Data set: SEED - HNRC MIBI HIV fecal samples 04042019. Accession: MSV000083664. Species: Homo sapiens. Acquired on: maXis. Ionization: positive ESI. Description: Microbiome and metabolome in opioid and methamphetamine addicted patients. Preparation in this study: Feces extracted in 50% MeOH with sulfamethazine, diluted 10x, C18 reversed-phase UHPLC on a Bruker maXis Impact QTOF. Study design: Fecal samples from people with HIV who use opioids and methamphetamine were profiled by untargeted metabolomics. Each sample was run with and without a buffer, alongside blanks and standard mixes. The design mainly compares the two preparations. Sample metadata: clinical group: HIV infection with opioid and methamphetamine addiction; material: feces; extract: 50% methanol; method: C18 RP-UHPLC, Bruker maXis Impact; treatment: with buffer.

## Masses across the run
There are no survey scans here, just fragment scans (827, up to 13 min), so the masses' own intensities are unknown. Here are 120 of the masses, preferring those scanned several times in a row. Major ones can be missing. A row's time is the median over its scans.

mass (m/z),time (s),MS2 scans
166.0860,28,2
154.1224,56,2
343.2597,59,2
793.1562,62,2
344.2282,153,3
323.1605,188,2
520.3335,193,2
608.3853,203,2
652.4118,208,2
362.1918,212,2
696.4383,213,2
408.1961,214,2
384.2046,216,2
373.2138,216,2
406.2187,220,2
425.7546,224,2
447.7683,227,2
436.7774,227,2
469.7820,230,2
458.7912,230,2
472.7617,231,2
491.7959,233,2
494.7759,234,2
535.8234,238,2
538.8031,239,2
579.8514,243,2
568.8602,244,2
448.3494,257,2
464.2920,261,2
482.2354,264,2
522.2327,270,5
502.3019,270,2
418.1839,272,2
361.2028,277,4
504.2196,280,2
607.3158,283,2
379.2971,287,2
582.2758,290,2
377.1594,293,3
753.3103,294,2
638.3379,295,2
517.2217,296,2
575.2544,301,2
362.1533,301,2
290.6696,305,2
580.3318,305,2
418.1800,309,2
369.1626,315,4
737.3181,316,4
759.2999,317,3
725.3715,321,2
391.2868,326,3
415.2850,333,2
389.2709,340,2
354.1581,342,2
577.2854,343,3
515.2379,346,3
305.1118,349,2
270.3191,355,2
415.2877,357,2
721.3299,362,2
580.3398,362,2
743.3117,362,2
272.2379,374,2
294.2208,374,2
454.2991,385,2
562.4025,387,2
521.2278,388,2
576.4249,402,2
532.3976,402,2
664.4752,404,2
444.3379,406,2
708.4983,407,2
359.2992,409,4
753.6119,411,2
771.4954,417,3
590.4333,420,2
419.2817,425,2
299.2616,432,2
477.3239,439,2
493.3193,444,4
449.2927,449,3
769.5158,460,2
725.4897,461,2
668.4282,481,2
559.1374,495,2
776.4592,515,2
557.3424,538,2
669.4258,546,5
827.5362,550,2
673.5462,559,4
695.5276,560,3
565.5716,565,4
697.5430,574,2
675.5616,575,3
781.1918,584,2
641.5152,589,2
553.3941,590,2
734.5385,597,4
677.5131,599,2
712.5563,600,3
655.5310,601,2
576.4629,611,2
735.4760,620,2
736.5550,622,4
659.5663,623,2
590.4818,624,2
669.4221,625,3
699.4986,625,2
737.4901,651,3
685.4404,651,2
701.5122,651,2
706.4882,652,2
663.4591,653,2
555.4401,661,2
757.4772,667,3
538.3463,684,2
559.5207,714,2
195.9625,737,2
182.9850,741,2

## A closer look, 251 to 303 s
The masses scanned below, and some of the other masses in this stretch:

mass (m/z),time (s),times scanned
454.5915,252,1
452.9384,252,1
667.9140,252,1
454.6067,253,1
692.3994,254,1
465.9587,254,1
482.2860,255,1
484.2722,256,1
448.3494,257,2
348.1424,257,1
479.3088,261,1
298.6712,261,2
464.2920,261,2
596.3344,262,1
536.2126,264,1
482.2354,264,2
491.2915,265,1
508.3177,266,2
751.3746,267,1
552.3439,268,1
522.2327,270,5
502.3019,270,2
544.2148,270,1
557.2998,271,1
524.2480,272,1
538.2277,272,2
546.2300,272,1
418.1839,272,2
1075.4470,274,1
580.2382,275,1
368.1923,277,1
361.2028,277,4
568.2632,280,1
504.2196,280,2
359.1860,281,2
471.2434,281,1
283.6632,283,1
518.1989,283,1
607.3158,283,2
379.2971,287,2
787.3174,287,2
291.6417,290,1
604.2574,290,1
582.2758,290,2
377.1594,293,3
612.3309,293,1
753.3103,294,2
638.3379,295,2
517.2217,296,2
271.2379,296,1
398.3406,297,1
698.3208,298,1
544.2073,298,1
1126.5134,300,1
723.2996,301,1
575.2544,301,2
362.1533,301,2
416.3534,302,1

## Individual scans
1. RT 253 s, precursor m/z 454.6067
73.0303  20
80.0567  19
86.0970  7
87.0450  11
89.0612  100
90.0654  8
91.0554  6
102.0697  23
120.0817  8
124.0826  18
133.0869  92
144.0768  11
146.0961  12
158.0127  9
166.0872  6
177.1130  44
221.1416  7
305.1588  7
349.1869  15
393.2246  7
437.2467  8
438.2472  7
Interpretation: By mass alone: 89.0612 C4H9O2+, 87.0450 C4H7O2+, 86.0970 C5H12N+. Possible markers: 89.0612 (polyethylene glycol unit). No formula scored well. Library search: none.

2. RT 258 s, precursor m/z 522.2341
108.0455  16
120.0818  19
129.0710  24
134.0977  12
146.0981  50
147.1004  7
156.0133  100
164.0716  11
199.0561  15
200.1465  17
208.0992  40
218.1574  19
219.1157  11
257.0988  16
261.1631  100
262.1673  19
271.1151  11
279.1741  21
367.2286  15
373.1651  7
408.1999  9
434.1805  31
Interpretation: No formula scored well. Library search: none.

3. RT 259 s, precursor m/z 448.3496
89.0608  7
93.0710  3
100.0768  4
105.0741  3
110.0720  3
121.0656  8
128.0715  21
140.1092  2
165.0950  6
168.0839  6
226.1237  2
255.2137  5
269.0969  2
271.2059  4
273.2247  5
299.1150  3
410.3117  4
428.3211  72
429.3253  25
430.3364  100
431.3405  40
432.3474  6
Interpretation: Neutral losses: H2O to 430.3364. By mass alone: 89.0608 C4H9O2+. No formula scored well. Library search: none.

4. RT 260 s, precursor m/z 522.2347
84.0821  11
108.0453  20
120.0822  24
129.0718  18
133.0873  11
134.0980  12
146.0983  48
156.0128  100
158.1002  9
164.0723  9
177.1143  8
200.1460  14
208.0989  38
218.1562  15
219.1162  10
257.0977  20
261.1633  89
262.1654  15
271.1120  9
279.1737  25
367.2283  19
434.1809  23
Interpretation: By mass alone: 84.0821 C5H10N+. Tentative formulas, best first: C23H40NO10S+ 0.10. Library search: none.

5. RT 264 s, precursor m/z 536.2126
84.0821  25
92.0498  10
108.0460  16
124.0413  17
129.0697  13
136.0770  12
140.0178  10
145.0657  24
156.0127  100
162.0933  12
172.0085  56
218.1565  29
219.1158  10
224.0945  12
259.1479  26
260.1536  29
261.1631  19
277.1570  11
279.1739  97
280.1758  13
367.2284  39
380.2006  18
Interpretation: By mass alone: 92.0498 C6H6N+, 84.0821 C5H10N+. Possible markers: 84.0821 (lysine or pipecolate immonium). No formula scored well. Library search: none.

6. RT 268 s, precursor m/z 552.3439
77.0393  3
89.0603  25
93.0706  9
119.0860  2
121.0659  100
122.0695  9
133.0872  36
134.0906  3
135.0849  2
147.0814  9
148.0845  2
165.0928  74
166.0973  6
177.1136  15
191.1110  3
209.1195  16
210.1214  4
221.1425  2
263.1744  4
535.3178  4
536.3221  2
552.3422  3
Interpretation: Likely OCCOCCOCCOCCOCCOCCOCCOCCOCCOCCOc1ccccc1 (C26H46O11, [M+NH4]+).
Possible structures for C26H46O11 [M+NH4]+ (probability):
OCCOCCOCCOCCOCCOCCOCCOCCOCCOCCOc1ccccc1: 0.73
none of these: 0.27
Peak formulas, by exact mass:
552.3422 = C26H50NO11+ precursor
177.1136 = C8H17O4+
147.0814 = C10H11O+
133.0872 = C6H13O3+
121.0659 = C8H9O+
93.0706 = C7H9+
89.0603 = C4H9O2+

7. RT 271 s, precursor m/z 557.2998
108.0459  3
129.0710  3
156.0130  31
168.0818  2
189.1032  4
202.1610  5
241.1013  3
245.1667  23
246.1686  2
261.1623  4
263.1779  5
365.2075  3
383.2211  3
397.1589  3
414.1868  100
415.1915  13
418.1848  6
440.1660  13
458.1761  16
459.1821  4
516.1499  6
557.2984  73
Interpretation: Appears at about the same time as scan 6, and together they fit one molecule, C26H46O11, as [M+NH4]+ there and [M+Na]+ here. [M+Na]+ of C26H46O11; best candidate, uncertain: OCCOCCOCCOCCOCCOCCOCCOCCOCCOCCOc1ccccc1. Class: Phenol ethers. This ion alone may not settle the call.

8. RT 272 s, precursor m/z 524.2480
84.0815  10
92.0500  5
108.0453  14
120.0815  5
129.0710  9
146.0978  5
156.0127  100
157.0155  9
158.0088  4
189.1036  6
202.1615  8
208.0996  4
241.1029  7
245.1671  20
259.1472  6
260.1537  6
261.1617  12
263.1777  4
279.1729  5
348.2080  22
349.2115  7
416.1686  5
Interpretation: Best ion formula, uncertain: C25H38N3O7S+.
Peak formulas, by exact mass:
416.1686 = C22H26NO7+
245.1671 = C12H25N2OS+
202.1615 = C11H24NS+
158.0088 = C5H4NO5+
146.0978 = C10H12N+
129.0710 = C10H9+
120.0815 = C8H10N+
108.0453 = C6H6NO+
92.0500 = C6H6N+
84.0815 = C5H10N+

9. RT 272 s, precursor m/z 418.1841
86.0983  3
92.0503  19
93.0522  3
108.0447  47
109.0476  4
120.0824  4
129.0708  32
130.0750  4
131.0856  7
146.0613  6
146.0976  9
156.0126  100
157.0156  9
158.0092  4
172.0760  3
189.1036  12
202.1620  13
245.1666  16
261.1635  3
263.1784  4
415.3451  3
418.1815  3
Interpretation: [M+H]+ of C21H27N3O4S; a weak lead is CC(C)CN(CC1OC(=O)NC1Cc1ccccc1)S(=O)(=O)c1ccc(N)cc1 or something close to it. Class: Benzene and substituted derivatives.
Possible structures for C21H27N3O4S [M+H]+ (probability):
CC(C)CN(CC1OC(=O)NC1Cc1ccccc1)S(=O)(=O)c1ccc(N)cc1: 0.35
CC(C)CN(CC(O)C(Cc1ccccc1)N=C=O)S(=O)(=O)c1ccc(N)cc1: 0.07
none of these: 0.58
Peak formulas, by exact mass:
418.1815 = C21H28N3O4S+ precursor
263.1784 = C20H23+
156.0126 = C6H6NO2S+
146.0976 = C10H12N+
146.0613 = C9H8NO+
131.0856 = C10H11+
129.0708 = C10H9+
120.0824 = C5H14NS+
108.0447 = C6H6NO+
92.0503 = C6H6N+

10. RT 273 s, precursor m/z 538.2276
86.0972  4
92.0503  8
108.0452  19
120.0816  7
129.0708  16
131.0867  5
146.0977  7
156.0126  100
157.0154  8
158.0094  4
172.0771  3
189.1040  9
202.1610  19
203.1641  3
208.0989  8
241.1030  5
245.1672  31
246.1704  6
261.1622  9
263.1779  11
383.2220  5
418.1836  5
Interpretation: Best ion formula, uncertain: C25H36N3O8S+.
Possible structures for C25H35N3O8S [M+H]+ (probability):
CC(C)CN(CC(O)C(Cc1ccccc1)NC(=O)OC(CCO)C(=O)O)S(=O)(=O)c1ccc(N)cc1 (in silico): 0.10
none of these: 0.90
Peak formulas, by exact mass:
418.1836 = C22H28NO7+
245.1672 = C12H25N2OS+
208.0989 = C8H18NO3S+
202.1610 = C11H24NS+
189.1040 = C8H17N2OS+
158.0094 = C5H4NO5+
146.0977 = C10H12N+
131.0867 = C10H11+
129.0708 = C10H9+
120.0816 = C8H10N+
108.0452 = C6H6NO+
92.0503 = C6H6N+

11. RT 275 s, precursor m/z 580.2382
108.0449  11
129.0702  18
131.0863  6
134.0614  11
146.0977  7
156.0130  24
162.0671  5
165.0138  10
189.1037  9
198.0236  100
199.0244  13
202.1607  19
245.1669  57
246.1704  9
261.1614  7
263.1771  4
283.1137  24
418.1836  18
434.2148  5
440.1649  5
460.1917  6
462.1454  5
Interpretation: Neutral losses: C6H10O5 to 418.1836. By mass alone: 129.0702 C10H9+. No formula scored well. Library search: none.

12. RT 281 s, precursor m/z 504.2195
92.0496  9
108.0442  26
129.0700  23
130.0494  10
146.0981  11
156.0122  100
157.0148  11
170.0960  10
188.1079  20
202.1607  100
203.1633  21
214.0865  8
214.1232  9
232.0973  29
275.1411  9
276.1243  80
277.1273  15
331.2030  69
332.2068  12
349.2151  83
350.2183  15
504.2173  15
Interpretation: Best ion formula, uncertain: C25H34N3O6S+. Class: Benzene and substituted derivatives.
Peak formulas, by exact mass:
504.2173 = C25H34N3O6S+ precursor
232.0973 = C13H14NO3+
214.1232 = C14H16NO+
188.1079 = C12H14NO+
170.0960 = C12H12N+
156.0122 = C6H6NO2S+
146.0981 = C7H16NS+
130.0494 = C5H8NO3+
129.0700 = C10H9+
108.0442 = C6H6NO+
92.0496 = C6H6N+

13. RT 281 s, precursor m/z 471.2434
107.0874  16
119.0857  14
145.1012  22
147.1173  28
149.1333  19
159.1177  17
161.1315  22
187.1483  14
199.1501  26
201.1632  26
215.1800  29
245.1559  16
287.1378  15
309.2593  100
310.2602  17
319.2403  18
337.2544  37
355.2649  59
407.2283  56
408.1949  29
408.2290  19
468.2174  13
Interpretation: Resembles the [M+H]+ spectrum of 12-Ketolithocholic acid (CC(CCC(=O)O)C1CCC2C3CCC4CC(O)CCC4(C)C3CC(=O)C12C, m/z 391.2843); the precursor differs by +O3S. Likely C24H38O7S, observed as [M+H]+. Treat the relationship as a lead only.
Peak formulas, by exact mass:
407.2283 = C23H35O4S+ (CH2O2 + H2O lost)
355.2649 = C21H39O2S+
337.2544 = C21H37OS+
245.1559 = C13H25O2S+
215.1800 = C16H23+
201.1632 = C15H21+
199.1501 = C12H23S+
187.1483 = C14H19+
161.1315 = C12H17+
159.1177 = C12H15+
149.1333 = C11H17+
147.1173 = C11H15+
145.1012 = C11H13+
119.0857 = C9H11+

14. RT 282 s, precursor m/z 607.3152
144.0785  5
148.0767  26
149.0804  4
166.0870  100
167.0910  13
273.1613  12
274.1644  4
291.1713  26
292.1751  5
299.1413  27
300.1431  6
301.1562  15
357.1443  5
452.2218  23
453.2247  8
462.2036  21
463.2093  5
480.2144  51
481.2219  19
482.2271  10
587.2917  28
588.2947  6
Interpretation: Ion C33H43N4O7+, likely [M+H]+ of C33H42N4O7; structure open. Class: Tetrapyrroles and derivatives. This scan alone may not settle the call.
Peak formulas, by exact mass:
481.2219 = C28H33O7+
166.0870 = C9H12NO2+
148.0767 = C9H10NO+

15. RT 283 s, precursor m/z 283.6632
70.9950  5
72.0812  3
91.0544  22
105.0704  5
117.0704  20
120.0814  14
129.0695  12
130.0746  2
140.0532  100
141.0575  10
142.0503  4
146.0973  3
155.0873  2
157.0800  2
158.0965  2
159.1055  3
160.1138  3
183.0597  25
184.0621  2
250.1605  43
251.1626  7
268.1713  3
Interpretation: No formula scored well. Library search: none.

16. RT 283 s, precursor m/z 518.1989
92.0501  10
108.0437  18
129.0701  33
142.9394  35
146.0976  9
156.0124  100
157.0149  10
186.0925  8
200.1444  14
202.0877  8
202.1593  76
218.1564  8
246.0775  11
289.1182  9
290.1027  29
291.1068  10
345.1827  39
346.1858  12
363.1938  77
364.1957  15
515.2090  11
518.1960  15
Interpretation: By mass alone: 129.0701 C10H9+, 92.0501 C6H6N+. Tentative formulas, best first: C21H32N3O12+ 0.16. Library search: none.

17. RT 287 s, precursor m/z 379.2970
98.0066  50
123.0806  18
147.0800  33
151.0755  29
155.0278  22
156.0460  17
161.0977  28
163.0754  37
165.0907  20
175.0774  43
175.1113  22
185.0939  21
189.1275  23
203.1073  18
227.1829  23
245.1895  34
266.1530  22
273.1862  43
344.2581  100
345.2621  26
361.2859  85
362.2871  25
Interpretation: Ion C22H39N2O3+, likely [M+H]+ of C22H38N2O3; structure open. This scan alone may not settle the call.
Peak formulas, by exact mass:
361.2859 = C22H37N2O2+ (H2O lost)
344.2581 = C22H34NO2+ (H2O + NH3 lost)
245.1895 = C17H25O+
203.1073 = C13H15O2+
189.1275 = C13H17O+
175.1113 = C12H15O+
165.0907 = C10H13O2+
163.0754 = C10H11O2+
151.0755 = C9H11O2+
147.0800 = C10H11O+
123.0806 = C8H11O+

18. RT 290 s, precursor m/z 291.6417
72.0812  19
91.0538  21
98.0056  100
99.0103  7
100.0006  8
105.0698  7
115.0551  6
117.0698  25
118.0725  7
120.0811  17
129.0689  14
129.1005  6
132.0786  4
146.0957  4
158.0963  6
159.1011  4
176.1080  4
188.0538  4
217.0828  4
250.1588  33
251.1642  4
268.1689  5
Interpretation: By mass alone: 72.0812 C4H10N+. No formula scored well. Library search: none.

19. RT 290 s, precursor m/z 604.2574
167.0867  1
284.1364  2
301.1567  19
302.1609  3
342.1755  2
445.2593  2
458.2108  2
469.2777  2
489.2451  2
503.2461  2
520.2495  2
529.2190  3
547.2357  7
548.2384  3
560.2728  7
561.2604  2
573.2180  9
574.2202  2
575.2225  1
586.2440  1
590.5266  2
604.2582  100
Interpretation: [M+Na]+ of C30H39N5O5S; best candidate, uncertain: CNC(=O)NC(C(=O)NC(Cc1ccccc1)CC(O)C(Cc1ccccc1)NC(=O)OCc1cncs1)C(C)C. Class: Carboxylic acids and derivatives. This ion alone may not settle the call.
Peak formulas, by exact mass:
604.2582 = C30H39N5NaO5S+ precursor
586.2440 = C30H37N5NaO4S+ (H2O lost)
573.2180 = C29H34N4NaO5S+ (CH5N lost)
529.2190 = C28H34N4NaO3S+ (C2H5NO2 lost)

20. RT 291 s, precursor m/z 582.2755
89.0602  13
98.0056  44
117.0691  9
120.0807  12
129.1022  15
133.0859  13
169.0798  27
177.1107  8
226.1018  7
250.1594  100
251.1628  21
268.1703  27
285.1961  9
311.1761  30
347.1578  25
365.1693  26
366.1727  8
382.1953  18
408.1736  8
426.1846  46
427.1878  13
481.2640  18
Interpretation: Appears at about the same time as scan 19, and together they fit one molecule, C30H39N5O5S, as [M+Na]+ there and [M+H]+ here. [M+H]+ of C30H39N5O5S; best candidate, uncertain: CNC(=O)NC(C(=O)NC(Cc1ccccc1)CC(O)C(Cc1ccccc1)NC(=O)OCc1cncs1)C(C)C.
Possible structures for C30H39N5O5S [M+H]+ (probability):
CNC(=O)NC(C(=O)NC(Cc1ccccc1)CC(O)C(Cc1ccccc1)NC(=O)OCc1cncs1)C(C)C: 0.64
none of these: 0.36
Peak formulas, by exact mass:
382.1953 = C22H28N3OS+
365.1693 = C22H25N2OS+
285.1961 = C18H25N2O+
169.0798 = C8H13N2S+
129.1022 = C6H13N2O+
120.0807 = C8H10N+
117.0691 = C9H9+
98.0056 = C4H4NS+

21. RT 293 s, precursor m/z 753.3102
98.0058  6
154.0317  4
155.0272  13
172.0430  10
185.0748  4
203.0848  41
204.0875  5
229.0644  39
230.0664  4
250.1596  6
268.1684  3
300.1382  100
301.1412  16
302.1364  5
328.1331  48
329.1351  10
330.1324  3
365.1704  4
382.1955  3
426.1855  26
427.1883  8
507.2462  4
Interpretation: [M+H]+ of C37H48N6O7S2; best candidate, uncertain: CC(C)C(NC(=O)N(C)Cc1csc(C(C)(O)CO)n1)C(=O)NC(Cc1ccccc1)CC(O)C(Cc1ccccc1)NC(=O)OCc1cncs1.
Possible structures for C37H48N6O7S2 [M+H]+ (probability):
CC(C)C(NC(=O)N(C)Cc1csc(C(C)(O)CO)n1)C(=O)NC(Cc1ccccc1)CC(O)C(Cc1ccccc1)NC(=O)OCc1cncs1: 0.63
CC(C)C(NC(=O)N(C)Cc1csc(C(C)(C)OO)n1)C(=O)NC(Cc1ccccc1)CC(O)C(Cc1ccccc1)NC(=O)OCc1cncs1: 0.08
none of these: 0.29
Peak formulas, by exact mass:
172.0430 = C7H10NO2S+
155.0272 = C6H7N2OS+
98.0058 = C4H4NS+

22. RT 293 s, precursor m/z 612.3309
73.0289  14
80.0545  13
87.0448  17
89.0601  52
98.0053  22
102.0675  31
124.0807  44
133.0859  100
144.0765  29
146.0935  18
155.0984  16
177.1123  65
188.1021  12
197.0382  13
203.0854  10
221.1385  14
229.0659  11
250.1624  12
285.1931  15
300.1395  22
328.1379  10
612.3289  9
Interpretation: By mass alone: 89.0601 C4H9O2+, 87.0448 C4H7O2+, 73.0289 C3H5O2+. Possible markers: 89.0601 (polyethylene glycol unit). No formula scored well. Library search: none.

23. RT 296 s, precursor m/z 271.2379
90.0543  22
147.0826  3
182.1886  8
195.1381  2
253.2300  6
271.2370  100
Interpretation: Best ion formula, uncertain: C15H31N2O2+. This scan alone may not settle the call.
Possible structures for C15H30N2O2 [M+H]+ (probability):
2-[dodecanimidoyl(methyl)amino]acetic acid, CCCCCCCCCCCC(=N)N(C)CC(=O)O: 0.15
none of these: 0.85
Peak formulas, by exact mass:
271.2370 = C15H31N2O2+ precursor
182.1886 = C12H24N+ (C3H7NO2 lost)
90.0543 = C3H8NO2+

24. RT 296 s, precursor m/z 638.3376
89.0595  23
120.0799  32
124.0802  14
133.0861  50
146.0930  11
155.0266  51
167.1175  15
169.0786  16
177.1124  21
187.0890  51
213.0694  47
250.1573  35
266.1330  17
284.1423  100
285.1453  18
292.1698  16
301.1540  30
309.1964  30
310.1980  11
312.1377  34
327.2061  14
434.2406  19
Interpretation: Ion C34H48N5O5S+, likely [M+H]+ of C34H47N5O5S; structure open. Class: Carboxylic acids and derivatives.
Possible structures for C34H47N5O5S [M+H]+ (probability):
CC(=O)NC(Cc1ccccc1)C(O)CC(Cc1ccccc1)NC(=O)C(NC(=O)N(C)Cc1csc(C(C)(C)O)n1)C(C)C (in silico): 0.12
CC(=O)NC(Cc1ccccc1)CC(O)C(Cc1ccccc1)NC(=O)C(NC(=O)N(C)Cc1csc(C(C)(C)O)n1)C(C)C (in silico): 0.04
none of these: 0.84
Peak formulas, by exact mass:
266.1330 = C13H20N3OS+
187.0890 = C8H15N2OS+
169.0786 = C8H13N2S+
167.1175 = C9H15N2O+
155.0266 = C6H7N2OS+
146.0930 = C5H12N3O2+
120.0799 = C8H10N+

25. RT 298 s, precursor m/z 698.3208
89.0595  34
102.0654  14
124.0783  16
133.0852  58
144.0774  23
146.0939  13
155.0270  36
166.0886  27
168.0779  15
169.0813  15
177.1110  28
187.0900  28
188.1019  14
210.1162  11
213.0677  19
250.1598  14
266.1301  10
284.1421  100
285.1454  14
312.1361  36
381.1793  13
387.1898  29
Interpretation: By mass alone: 89.0595 C4H9O2+. Possible markers: 89.0595 (polyethylene glycol unit). No formula scored well. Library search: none.

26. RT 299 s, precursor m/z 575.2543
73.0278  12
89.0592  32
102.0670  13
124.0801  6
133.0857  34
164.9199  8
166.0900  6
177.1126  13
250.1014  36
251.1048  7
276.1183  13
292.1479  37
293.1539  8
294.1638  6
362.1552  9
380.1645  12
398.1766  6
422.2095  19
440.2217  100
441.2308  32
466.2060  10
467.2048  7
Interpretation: [M+H]+ of C33H35FN2O6; best candidate, uncertain: para-Hydroxyatorvastatin, CC(C)c1c(C(=O)Nc2ccc(O)cc2)c(-c2ccccc2)c(-c2ccc(F)cc2)n1CCC(O)CC(O)CC(=O)O. Class: Pyrroles.
Possible structures for C33H35FN2O6 [M+H]+ (probability):
para-Hydroxyatorvastatin, CC(C)c1c(C(=O)Nc2ccc(O)cc2)c(-c2ccccc2)c(-c2ccc(F)cc2)n1CCC(O)CC(O)CC(=O)O: 0.60
ortho-Hydroxyatorvastatin, CC(C)c1c(C(=O)Nc2ccccc2O)c(-c2ccccc2)c(-c2ccc(F)cc2)n1CCC(O)CC(O)CC(=O)O: 0.12
none of these: 0.28
Peak formulas, by exact mass:
467.2048 = C31H28FO3+
294.1638 = C20H21FN+
292.1479 = C20H19FN+
276.1183 = C19H15FN+
250.1014 = C17H13FN+
73.0278 = C3H5O2+

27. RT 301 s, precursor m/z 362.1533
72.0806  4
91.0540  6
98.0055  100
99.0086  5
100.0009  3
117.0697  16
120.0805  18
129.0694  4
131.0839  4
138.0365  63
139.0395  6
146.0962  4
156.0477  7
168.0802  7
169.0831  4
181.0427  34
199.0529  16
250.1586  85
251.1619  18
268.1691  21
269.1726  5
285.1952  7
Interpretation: Tentative formulas, best first: C18H24N3O3S+ 0.48. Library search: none.

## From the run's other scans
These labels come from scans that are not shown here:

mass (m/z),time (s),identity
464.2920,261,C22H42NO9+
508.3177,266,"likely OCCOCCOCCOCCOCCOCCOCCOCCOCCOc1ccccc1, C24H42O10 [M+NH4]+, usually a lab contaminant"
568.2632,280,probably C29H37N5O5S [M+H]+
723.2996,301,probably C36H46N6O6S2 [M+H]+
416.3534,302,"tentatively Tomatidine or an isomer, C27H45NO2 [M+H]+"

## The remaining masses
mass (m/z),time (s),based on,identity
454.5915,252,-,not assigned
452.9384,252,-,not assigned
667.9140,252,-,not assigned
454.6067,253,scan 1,not assigned
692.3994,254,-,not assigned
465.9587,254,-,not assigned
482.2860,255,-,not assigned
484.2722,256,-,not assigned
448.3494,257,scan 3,not assigned
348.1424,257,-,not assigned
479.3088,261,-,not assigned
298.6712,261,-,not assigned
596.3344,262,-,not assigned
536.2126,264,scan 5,not assigned
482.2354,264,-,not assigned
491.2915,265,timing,"probably [M+H]+ of the molecule that gives 508.3177 (likely OCCOCCOCCOCCOCCOCCOCCOCCOCCOc1ccccc1), usually a lab contaminant"
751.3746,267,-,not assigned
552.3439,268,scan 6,"likely OCCOCCOCCOCCOCCOCCOCCOCCOCCOCCOc1ccccc1, C26H46O11 [M+NH4]+, usually a lab contaminant"
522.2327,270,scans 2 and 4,not assigned
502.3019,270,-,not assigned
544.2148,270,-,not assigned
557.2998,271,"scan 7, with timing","probably [M+Na]+ of the molecule that gives 552.3439 (likely OCCOCCOCCOCCOCCOCCOCCOCCOCCOCCOc1ccccc1), usually a lab contaminant"
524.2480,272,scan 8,tentatively C25H38N3O7S+
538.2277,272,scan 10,tentatively C25H36N3O8S+
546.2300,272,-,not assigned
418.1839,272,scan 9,"tentatively CC(C)CN(CC1OC(=O)NC1Cc1ccccc1)S(=O)(=O)c1ccc(N)cc1 or an isomer, C21H27N3O4S [M+H]+"
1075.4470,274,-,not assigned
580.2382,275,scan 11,not assigned
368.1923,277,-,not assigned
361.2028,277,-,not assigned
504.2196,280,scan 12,tentatively C25H34N3O6S+
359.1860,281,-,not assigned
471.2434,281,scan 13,probably C24H38O7S [M+H]+
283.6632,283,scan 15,not assigned
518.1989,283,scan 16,not assigned
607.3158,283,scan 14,probably C33H42N4O7 [M+H]+
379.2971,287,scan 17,probably C22H38N2O3 [M+H]+
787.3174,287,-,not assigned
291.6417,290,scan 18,not assigned
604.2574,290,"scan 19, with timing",probably [M+Na]+ of the molecule that gives 582.2758 (C30H39N5O5S)
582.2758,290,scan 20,"tentatively CNC(=O)NC(C(=O)NC(Cc1ccccc1)CC(O)C(Cc1ccccc1)NC(=O)OCc1cncs1)C(C)C, C30H39N5O5S [M+H]+"
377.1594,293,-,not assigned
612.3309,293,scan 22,not assigned
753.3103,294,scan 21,"tentatively CC(C)C(NC(=O)N(C)Cc1csc(C(C)(O)CO)n1)C(=O)NC(Cc1ccccc1)CC(O)C(Cc1ccccc1)NC(=O)OCc1cncs1, C37H48N6O7S2 [M+H]+"
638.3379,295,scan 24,probably C34H47N5O5S [M+H]+
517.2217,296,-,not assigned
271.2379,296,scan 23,tentatively C15H31N2O2+
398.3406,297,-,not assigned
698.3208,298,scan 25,not assigned
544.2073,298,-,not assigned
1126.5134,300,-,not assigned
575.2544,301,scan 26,"tentatively para-Hydroxyatorvastatin, C33H35FN2O6 [M+H]+"
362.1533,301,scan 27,not assigned

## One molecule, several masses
- At 266 s, 2 masses probably come from one molecule, likely OCCOCCOCCOCCOCCOCCOCCOCCOCCOc1ccccc1 (C24H42O10), usually a lab contaminant: 508.3177 [M+NH4]+ and 491.2915 [M+H]+.
- At 268 s, 2 masses probably come from one molecule, likely OCCOCCOCCOCCOCCOCCOCCOCCOCCOCCOc1ccccc1 (C26H46O11), usually a lab contaminant: 552.3439 [M+NH4]+ and 557.2998 [M+Na]+.
- At 290 s, 2 masses probably come from one molecule, tentatively CNC(=O)NC(C(=O)NC(Cc1ccccc1)CC(O)C(Cc1ccccc1)NC(=O)OCc1cncs1)C(C)C (C30H39N5O5S): 582.2758 [M+H]+ and 604.2574 [M+Na]+.